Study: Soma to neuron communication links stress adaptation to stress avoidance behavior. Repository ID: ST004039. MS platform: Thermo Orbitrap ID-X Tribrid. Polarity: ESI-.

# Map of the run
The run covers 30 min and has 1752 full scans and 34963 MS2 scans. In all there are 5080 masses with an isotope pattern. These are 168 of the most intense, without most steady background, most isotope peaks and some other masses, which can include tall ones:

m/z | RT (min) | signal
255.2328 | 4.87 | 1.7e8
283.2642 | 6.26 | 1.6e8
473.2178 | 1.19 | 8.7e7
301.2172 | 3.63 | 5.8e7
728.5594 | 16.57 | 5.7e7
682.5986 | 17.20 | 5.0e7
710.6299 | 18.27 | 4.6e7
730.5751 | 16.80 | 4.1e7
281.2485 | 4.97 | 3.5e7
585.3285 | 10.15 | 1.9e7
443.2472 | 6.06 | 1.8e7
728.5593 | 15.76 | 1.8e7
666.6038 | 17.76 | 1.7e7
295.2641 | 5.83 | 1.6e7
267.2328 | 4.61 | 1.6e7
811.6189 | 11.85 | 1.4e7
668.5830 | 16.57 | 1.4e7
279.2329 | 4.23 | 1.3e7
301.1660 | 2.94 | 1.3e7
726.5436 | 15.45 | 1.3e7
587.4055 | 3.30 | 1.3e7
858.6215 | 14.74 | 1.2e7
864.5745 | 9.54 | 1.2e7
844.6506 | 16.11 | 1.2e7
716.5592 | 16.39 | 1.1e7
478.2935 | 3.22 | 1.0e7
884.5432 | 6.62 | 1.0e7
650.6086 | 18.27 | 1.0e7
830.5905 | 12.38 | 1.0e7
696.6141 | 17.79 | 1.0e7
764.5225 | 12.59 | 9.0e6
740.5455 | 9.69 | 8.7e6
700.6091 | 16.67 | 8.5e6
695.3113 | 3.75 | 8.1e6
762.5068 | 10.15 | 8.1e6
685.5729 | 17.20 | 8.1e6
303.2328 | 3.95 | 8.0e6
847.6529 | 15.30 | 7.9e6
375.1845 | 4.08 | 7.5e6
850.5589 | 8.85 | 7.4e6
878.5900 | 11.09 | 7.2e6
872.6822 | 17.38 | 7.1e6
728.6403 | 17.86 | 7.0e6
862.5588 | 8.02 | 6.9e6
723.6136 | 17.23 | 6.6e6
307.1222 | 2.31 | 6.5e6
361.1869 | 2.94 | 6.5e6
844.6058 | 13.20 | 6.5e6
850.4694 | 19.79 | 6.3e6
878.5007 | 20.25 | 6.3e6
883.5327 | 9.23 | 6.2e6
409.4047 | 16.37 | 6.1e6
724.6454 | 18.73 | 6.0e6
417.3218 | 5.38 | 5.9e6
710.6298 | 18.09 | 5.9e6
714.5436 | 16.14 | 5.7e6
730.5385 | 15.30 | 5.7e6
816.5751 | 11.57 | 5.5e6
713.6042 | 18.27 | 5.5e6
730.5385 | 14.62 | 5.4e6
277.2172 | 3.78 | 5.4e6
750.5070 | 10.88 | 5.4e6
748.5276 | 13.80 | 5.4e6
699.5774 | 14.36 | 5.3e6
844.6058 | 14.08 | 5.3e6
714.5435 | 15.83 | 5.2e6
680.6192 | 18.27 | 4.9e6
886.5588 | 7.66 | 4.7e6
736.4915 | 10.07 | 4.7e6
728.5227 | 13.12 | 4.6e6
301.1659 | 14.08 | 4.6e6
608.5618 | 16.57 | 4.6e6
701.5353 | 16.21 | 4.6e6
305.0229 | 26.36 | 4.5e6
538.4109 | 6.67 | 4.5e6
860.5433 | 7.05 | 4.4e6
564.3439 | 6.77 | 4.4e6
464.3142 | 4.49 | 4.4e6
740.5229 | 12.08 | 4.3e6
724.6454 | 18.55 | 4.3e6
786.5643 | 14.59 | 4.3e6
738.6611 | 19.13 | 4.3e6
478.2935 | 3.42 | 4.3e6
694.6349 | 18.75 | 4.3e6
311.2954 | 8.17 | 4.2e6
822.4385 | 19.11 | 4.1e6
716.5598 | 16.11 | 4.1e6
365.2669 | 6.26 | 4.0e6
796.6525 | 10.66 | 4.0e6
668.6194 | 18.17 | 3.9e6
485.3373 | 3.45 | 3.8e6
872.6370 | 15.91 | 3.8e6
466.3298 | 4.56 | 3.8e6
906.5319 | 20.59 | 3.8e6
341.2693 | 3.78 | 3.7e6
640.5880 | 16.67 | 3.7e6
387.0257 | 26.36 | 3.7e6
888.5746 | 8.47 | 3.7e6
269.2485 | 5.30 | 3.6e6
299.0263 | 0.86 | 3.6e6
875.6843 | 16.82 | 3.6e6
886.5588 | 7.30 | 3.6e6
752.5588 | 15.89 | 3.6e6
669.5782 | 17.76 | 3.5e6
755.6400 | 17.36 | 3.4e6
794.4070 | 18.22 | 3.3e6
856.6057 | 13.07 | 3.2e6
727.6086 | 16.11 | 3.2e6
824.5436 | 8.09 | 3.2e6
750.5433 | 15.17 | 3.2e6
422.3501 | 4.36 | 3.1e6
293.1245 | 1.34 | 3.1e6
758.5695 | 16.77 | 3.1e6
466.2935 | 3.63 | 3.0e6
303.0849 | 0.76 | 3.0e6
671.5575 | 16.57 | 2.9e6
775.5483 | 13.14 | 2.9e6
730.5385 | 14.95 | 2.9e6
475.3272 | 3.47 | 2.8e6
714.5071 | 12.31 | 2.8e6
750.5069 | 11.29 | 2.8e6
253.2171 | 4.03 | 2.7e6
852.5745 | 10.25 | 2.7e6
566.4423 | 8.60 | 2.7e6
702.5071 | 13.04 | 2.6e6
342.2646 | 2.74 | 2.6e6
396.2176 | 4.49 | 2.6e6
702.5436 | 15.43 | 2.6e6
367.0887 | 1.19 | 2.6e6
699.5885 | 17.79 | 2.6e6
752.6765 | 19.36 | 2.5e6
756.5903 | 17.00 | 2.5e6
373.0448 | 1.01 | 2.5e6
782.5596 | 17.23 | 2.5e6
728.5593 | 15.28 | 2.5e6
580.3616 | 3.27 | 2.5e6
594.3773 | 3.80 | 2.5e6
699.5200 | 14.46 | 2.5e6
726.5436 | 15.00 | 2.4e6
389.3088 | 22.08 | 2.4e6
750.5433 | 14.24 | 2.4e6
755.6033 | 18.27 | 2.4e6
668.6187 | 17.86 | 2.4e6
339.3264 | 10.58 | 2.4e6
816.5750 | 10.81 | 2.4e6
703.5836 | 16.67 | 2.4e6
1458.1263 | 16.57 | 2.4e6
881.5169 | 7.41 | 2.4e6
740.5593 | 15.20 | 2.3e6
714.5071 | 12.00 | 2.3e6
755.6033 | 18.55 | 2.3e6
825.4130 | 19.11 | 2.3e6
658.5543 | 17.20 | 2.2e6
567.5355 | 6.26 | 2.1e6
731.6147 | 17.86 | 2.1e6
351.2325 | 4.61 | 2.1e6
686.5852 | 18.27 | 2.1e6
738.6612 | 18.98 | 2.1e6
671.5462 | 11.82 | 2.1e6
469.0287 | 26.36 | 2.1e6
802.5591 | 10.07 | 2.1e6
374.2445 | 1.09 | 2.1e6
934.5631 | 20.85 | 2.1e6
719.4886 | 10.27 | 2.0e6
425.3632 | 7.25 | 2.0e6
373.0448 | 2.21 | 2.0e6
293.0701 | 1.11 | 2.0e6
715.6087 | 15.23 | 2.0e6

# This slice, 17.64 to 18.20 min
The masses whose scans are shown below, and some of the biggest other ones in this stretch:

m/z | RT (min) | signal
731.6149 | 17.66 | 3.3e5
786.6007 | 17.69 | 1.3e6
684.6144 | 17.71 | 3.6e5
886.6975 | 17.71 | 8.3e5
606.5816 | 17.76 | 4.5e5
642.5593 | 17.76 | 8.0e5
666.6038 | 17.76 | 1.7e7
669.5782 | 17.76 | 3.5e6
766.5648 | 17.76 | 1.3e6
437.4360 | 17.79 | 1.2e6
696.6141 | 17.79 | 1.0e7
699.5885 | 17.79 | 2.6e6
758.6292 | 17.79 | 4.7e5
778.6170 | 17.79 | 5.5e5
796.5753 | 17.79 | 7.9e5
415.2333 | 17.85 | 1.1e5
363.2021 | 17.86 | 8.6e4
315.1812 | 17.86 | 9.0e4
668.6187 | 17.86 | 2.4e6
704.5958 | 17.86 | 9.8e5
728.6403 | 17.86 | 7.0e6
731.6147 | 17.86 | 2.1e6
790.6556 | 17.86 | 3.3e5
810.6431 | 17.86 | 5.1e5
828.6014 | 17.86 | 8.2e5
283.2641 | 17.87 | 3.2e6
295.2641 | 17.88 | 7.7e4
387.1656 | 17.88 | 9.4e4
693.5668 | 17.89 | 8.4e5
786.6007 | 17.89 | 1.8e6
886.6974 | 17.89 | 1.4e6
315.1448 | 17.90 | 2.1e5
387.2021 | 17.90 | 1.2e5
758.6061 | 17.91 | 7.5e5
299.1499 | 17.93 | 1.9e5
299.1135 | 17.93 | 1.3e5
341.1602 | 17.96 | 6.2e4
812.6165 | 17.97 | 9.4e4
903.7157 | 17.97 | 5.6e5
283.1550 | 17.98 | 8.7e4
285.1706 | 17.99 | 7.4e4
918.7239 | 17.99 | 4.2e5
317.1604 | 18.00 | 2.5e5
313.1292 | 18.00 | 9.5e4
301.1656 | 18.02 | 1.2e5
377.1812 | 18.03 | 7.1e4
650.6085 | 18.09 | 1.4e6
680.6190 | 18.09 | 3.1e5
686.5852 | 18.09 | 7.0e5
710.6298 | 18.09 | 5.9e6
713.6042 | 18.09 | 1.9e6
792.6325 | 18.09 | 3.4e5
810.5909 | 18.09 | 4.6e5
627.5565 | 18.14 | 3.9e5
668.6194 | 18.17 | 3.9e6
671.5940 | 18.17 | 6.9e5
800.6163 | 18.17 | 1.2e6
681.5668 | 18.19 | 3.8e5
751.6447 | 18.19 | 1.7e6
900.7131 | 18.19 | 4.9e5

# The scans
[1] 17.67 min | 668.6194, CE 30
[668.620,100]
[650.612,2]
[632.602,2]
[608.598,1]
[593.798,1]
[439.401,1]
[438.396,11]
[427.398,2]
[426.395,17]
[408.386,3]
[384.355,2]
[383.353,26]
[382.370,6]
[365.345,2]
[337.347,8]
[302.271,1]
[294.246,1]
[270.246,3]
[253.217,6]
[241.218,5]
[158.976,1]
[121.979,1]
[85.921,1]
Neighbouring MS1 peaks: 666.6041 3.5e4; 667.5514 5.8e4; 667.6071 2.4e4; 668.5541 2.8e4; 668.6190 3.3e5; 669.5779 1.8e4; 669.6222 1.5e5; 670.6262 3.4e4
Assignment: Lipid Cer 41:0;O4 (C41H83NO5, [M-H]-); chains and positions are not fixed.
Peak assignments:
668.620 C41H82NO5- (precursor)
608.598 C39H78NO3- (C2H4O2 lost)
438.396 C27H52NO3-
426.395 C26H52NO3-
408.386 C26H50NO2-
383.353 C24H47O3-
337.347 C23H45O-
253.217 C16H29O2-
241.218 C15H29O2-

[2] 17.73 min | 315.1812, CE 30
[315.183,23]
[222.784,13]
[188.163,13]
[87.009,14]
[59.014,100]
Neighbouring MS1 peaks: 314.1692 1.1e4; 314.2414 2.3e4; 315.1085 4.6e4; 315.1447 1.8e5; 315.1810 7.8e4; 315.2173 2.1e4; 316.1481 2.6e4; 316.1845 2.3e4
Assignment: Best ion formula, uncertain: C16H27O6-. The spectrum may be mixed.
Peak assignments:
315.183 C16H27O6- (precursor)
87.009 C3H3O3-
59.014 C2H3O2-

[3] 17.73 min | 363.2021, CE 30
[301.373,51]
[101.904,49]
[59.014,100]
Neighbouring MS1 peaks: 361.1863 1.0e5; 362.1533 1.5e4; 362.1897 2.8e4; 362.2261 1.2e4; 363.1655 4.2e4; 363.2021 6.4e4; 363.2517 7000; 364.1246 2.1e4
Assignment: Best ion formula, uncertain: C17H31O8-.
Peak assignments:
59.014 C2H3O2-

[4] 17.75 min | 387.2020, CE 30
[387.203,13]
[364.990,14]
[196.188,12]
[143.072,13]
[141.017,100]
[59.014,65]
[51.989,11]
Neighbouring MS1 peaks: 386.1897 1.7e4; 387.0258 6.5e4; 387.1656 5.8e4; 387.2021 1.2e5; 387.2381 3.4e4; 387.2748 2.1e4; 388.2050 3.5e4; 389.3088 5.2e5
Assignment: Best ion formula, uncertain: C19H31O8-. A better scan would help confirm this. Much of the strong signal is not assigned to this ion. The spectrum may be mixed.

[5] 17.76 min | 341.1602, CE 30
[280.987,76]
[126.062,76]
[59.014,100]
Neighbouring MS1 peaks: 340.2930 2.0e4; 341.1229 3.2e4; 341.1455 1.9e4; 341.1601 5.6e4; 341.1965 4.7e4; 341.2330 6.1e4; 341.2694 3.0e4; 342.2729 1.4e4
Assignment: The ion is C17H25O7-. A better scan would help confirm this. The spectrum may be mixed.

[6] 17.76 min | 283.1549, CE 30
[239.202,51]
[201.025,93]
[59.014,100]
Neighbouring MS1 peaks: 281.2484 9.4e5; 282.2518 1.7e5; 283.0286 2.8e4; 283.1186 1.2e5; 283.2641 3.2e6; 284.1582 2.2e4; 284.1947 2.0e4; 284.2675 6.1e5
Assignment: Best ion formula, uncertain: C15H23O5-. The spectrum may be mixed.

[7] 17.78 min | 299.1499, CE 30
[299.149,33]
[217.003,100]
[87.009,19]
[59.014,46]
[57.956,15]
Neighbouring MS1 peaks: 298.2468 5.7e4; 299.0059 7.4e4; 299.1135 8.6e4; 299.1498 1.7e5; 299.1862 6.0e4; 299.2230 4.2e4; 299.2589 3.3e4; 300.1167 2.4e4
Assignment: The ion is C15H23O6-. This ion alone may not settle the call. The spectrum may be mixed.

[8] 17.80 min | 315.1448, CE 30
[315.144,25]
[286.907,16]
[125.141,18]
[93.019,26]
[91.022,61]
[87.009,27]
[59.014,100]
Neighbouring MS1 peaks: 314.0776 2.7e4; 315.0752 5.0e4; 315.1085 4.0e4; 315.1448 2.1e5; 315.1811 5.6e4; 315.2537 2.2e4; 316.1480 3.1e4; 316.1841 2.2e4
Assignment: The ion is C15H23O7-. A better scan would help confirm this.
Peak assignments:
315.144 C15H23O7- (precursor)
93.019 C2H5O4-
87.009 C3H3O3-
59.014 C2H3O2-

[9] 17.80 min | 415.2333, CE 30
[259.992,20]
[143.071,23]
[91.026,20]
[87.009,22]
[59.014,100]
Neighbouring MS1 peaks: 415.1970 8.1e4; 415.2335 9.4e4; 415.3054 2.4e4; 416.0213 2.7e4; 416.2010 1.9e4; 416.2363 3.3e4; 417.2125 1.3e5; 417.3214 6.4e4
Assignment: Best ion formula, uncertain: C21H35O8-. The spectrum may be mixed.
Peak assignments:
143.071 C7H11O3-
87.009 C3H3O3-
59.014 C2H3O2-

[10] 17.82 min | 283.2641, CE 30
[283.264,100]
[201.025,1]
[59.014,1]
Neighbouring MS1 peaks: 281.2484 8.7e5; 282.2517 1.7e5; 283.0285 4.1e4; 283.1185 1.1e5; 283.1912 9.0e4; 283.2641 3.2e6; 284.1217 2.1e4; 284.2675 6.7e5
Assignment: The ion is C18H35O2-. May be an in-source fragment.

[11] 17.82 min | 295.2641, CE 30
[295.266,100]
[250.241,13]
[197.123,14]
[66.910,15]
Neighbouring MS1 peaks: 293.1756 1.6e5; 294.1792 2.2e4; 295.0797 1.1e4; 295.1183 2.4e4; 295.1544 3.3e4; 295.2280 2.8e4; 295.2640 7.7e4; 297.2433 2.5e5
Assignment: The ion is C19H35O2-. May be an in-source fragment. The spectrum may be mixed.

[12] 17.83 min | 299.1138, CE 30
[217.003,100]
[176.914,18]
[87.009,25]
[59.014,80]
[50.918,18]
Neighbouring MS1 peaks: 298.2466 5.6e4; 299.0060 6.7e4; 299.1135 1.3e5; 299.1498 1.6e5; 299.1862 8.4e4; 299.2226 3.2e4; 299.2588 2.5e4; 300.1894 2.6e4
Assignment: Best ion formula, uncertain: C14H19O7-. A better scan would help confirm this. The spectrum may be mixed.

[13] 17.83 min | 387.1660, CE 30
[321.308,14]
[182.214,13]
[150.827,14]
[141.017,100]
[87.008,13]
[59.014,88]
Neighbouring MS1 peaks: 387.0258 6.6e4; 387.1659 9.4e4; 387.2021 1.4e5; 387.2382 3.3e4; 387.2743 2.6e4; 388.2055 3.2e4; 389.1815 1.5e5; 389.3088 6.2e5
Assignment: Best ion formula, uncertain: C18H27O9-. A better scan would help confirm this. Much of the strong signal is not assigned to this ion. The spectrum may be mixed.

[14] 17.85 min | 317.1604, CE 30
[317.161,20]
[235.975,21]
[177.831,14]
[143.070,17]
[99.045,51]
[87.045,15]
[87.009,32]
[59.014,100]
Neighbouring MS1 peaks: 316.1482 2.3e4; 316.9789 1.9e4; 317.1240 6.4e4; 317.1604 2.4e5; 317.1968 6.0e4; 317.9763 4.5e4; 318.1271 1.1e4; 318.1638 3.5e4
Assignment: Best ion formula, uncertain: C15H25O7-.
Peak assignments:
317.161 C15H25O7- (precursor)
99.045 C5H7O2-
87.045 C4H7O2-
87.009 C3H3O3-
59.014 C2H3O2-

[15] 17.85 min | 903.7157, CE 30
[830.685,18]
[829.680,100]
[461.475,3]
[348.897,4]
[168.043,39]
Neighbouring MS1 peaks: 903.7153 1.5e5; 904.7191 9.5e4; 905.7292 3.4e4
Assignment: A weak lead: SM 43:1;O3, C48H97N2O7P, [M+CH3COO]-.
Peak assignments:
829.680 C47H94N2O7P- (C3H6O2 lost)
168.043 C4H11NO4P-

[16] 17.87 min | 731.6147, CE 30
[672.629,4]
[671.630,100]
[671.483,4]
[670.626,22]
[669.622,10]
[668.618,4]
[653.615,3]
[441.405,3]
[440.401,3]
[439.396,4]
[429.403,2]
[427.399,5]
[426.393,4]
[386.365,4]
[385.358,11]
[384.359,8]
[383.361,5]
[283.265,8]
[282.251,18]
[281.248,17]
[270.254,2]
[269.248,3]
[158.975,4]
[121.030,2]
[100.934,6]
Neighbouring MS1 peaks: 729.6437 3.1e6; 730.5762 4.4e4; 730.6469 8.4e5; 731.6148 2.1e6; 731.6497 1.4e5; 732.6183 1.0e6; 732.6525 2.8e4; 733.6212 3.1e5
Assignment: Comes out with scan 1, and the two masses fit one molecule, C41H83NO5, as [M-H]- there and [M+NO3]- here. From this scan alone: Candidate ion formulas, none certain: C41H83N2O8-, score 0.47.

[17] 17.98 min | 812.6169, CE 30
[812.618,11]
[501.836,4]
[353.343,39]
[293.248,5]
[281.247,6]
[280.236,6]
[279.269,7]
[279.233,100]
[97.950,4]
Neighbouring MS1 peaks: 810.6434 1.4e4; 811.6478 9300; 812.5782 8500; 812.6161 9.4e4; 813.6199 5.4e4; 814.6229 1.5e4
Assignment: Ion C46H87NO8P-, likely [M-H]- of C46H88NO8P; structure open. Likely class: Glycerophospholipids.
Peak assignments:
812.618 C46H87NO8P- (precursor)
353.343 C23H45O2-
293.248 C19H33O2-
279.269 C19H35O-
279.233 C18H31O2-

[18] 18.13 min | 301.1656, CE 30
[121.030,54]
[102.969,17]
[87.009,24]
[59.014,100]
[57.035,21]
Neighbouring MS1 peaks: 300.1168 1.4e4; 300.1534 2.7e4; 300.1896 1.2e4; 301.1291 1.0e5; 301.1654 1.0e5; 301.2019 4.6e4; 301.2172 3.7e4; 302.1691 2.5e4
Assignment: The ion is C15H25O6-.
Peak assignments:
121.030 C7H5O2-
87.009 C3H3O3-
59.014 C2H3O2-
57.035 C3H5O-

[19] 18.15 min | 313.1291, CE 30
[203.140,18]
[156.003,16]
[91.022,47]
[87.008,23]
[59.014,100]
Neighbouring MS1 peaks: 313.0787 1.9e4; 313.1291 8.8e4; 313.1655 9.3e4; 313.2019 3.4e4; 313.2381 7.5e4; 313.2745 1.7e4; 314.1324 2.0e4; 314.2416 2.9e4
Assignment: The ion is C15H21O7-. This ion alone may not settle the call.
Peak assignments:
87.008 C3H3O3-
59.014 C2H3O2-

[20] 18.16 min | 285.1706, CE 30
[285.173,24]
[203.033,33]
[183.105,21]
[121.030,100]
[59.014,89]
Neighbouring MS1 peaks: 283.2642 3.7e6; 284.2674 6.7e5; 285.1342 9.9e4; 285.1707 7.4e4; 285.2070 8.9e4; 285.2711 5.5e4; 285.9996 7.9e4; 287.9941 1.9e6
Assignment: Best ion formula, uncertain: C15H25O5-. The spectrum may be mixed.
Peak assignments:
285.173 C15H25O5- (precursor)
121.030 C7H5O2-
59.014 C2H3O2-

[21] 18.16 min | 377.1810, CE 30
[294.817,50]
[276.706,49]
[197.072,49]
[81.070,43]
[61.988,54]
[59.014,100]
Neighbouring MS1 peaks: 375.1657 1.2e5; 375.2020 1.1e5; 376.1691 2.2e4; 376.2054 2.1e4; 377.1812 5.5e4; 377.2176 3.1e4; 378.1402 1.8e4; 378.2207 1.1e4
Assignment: Best ion formula, uncertain: C17H29O9-. A better scan would help confirm this. Much of the strong signal is not assigned to this ion.

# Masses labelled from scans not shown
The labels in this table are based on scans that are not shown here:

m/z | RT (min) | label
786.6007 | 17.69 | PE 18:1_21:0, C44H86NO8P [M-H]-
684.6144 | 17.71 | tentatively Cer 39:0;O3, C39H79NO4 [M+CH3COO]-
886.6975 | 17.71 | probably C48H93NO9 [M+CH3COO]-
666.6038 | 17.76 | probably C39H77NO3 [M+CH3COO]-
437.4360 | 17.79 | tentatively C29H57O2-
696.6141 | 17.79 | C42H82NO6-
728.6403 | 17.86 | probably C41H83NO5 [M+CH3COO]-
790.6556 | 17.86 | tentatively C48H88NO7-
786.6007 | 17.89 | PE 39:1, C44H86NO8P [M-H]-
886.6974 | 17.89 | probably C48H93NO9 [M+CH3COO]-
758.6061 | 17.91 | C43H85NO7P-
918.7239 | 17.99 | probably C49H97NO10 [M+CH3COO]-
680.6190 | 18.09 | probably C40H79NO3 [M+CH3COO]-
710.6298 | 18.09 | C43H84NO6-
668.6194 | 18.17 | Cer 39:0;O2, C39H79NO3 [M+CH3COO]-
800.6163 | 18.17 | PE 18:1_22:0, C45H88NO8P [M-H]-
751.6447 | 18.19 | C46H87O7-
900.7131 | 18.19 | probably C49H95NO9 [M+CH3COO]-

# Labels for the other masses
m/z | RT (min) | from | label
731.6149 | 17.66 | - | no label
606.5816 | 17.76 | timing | probably [M-H]- of the molecule that gives 666.6038 (C39H77NO3)
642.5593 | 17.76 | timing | probably [M+Cl]- of the molecule that gives 666.6038 (C39H77NO3)
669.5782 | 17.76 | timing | probably [M+NO3]- of the molecule that gives 666.6038 (C39H77NO3)
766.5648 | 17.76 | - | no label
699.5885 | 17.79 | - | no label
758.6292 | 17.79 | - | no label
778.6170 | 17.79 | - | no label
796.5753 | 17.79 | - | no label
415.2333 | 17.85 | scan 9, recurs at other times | tentatively C21H35O8- (the spectrum may be mixed) (perhaps background, or a peak's tail)
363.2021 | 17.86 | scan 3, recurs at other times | tentatively C17H31O8- (perhaps background, or a peak's tail)
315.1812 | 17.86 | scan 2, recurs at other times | tentatively C16H27O6- (the spectrum may be mixed) (perhaps background, or a peak's tail)
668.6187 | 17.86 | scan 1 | Cer 41:0;O4, C41H83NO5 [M-H]-
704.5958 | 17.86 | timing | probably [M+Cl]- of the molecule that gives 668.6187 (Cer 41:0;O4)
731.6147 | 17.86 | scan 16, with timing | probably [M+NO3]- of the molecule that gives 668.6187 (Cer 41:0;O4)
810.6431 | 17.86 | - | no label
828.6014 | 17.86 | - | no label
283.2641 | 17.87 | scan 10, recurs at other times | probably C18H35O2- (perhaps background, or a peak's tail)
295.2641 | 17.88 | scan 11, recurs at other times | probably C19H35O2- (the spectrum may be mixed) (perhaps background, or a peak's tail)
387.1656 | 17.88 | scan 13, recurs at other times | tentatively C18H27O9- (the spectrum may be mixed) (perhaps background, or a peak's tail)
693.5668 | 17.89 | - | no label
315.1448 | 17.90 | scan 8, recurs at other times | probably C15H23O7- (perhaps background, or a peak's tail)
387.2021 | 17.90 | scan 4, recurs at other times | tentatively C19H31O8- (the spectrum may be mixed) (perhaps background, or a peak's tail)
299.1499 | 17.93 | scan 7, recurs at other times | probably C15H23O6- (the spectrum may be mixed) (perhaps background, or a peak's tail)
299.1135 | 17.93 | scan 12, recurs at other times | tentatively C14H19O7- (the spectrum may be mixed) (perhaps background, or a peak's tail)
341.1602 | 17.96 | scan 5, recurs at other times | probably C17H25O7- (the spectrum may be mixed) (perhaps background, or a peak's tail)
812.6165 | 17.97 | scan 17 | probably C46H88NO8P [M-H]-
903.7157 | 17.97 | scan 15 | tentatively SM 43:1;O3, C48H97N2O7P [M+CH3COO]-
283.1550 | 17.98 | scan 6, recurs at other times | tentatively C15H23O5- (the spectrum may be mixed) (perhaps background, or a peak's tail)
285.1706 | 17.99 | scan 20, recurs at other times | tentatively C15H25O5- (the spectrum may be mixed) (perhaps background, or a peak's tail)
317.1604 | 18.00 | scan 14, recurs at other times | tentatively C15H25O7- (perhaps background, or a peak's tail)
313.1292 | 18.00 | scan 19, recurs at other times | probably C15H21O7- (perhaps background, or a peak's tail)
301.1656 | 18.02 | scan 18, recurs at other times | C15H25O6- (perhaps background, or a peak's tail)
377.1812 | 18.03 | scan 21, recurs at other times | tentatively C17H29O9- (the spectrum may be mixed) (perhaps background, or a peak's tail)
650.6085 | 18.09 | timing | probably [M-H]- of the molecule that gives 710.6298 (C41H81NO4)
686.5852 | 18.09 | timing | probably [M+Cl]- of the molecule that gives 710.6298 (C41H81NO4)
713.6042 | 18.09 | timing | probably [M+NO3]- of the molecule that gives 710.6298 (C41H81NO4)
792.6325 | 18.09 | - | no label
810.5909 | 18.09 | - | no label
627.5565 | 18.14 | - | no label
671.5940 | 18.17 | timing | probably [M+NO3]- of the molecule that gives 668.6194 (Cer 39:0;O2)
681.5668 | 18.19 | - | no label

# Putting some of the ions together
- At 17.76 min, 4 masses probably come from one molecule, C39H77NO3: 666.6038 [M+CH3COO]-, 606.5816 [M-H]-, 642.5593 [M+Cl]- and 669.5782 [M+NO3]-.
- At 17.86 min, 3 masses probably come from one molecule, Cer 41:0;O4 (C41H83NO5): 668.6187 [M-H]-, 704.5958 [M+Cl]- and 731.6147 [M+NO3]-.
- At 18.09 min, 4 masses probably come from one molecule, C41H81NO4: 710.6298 [M+CH3COO]-, 650.6085 [M-H]-, 686.5852 [M+Cl]- and 713.6042 [M+NO3]-.
- At 18.17 min, 2 masses probably come from one molecule, Cer 39:0;O2 (C39H79NO3): 668.6194 [M+CH3COO]- and 671.5940 [M+NO3]-.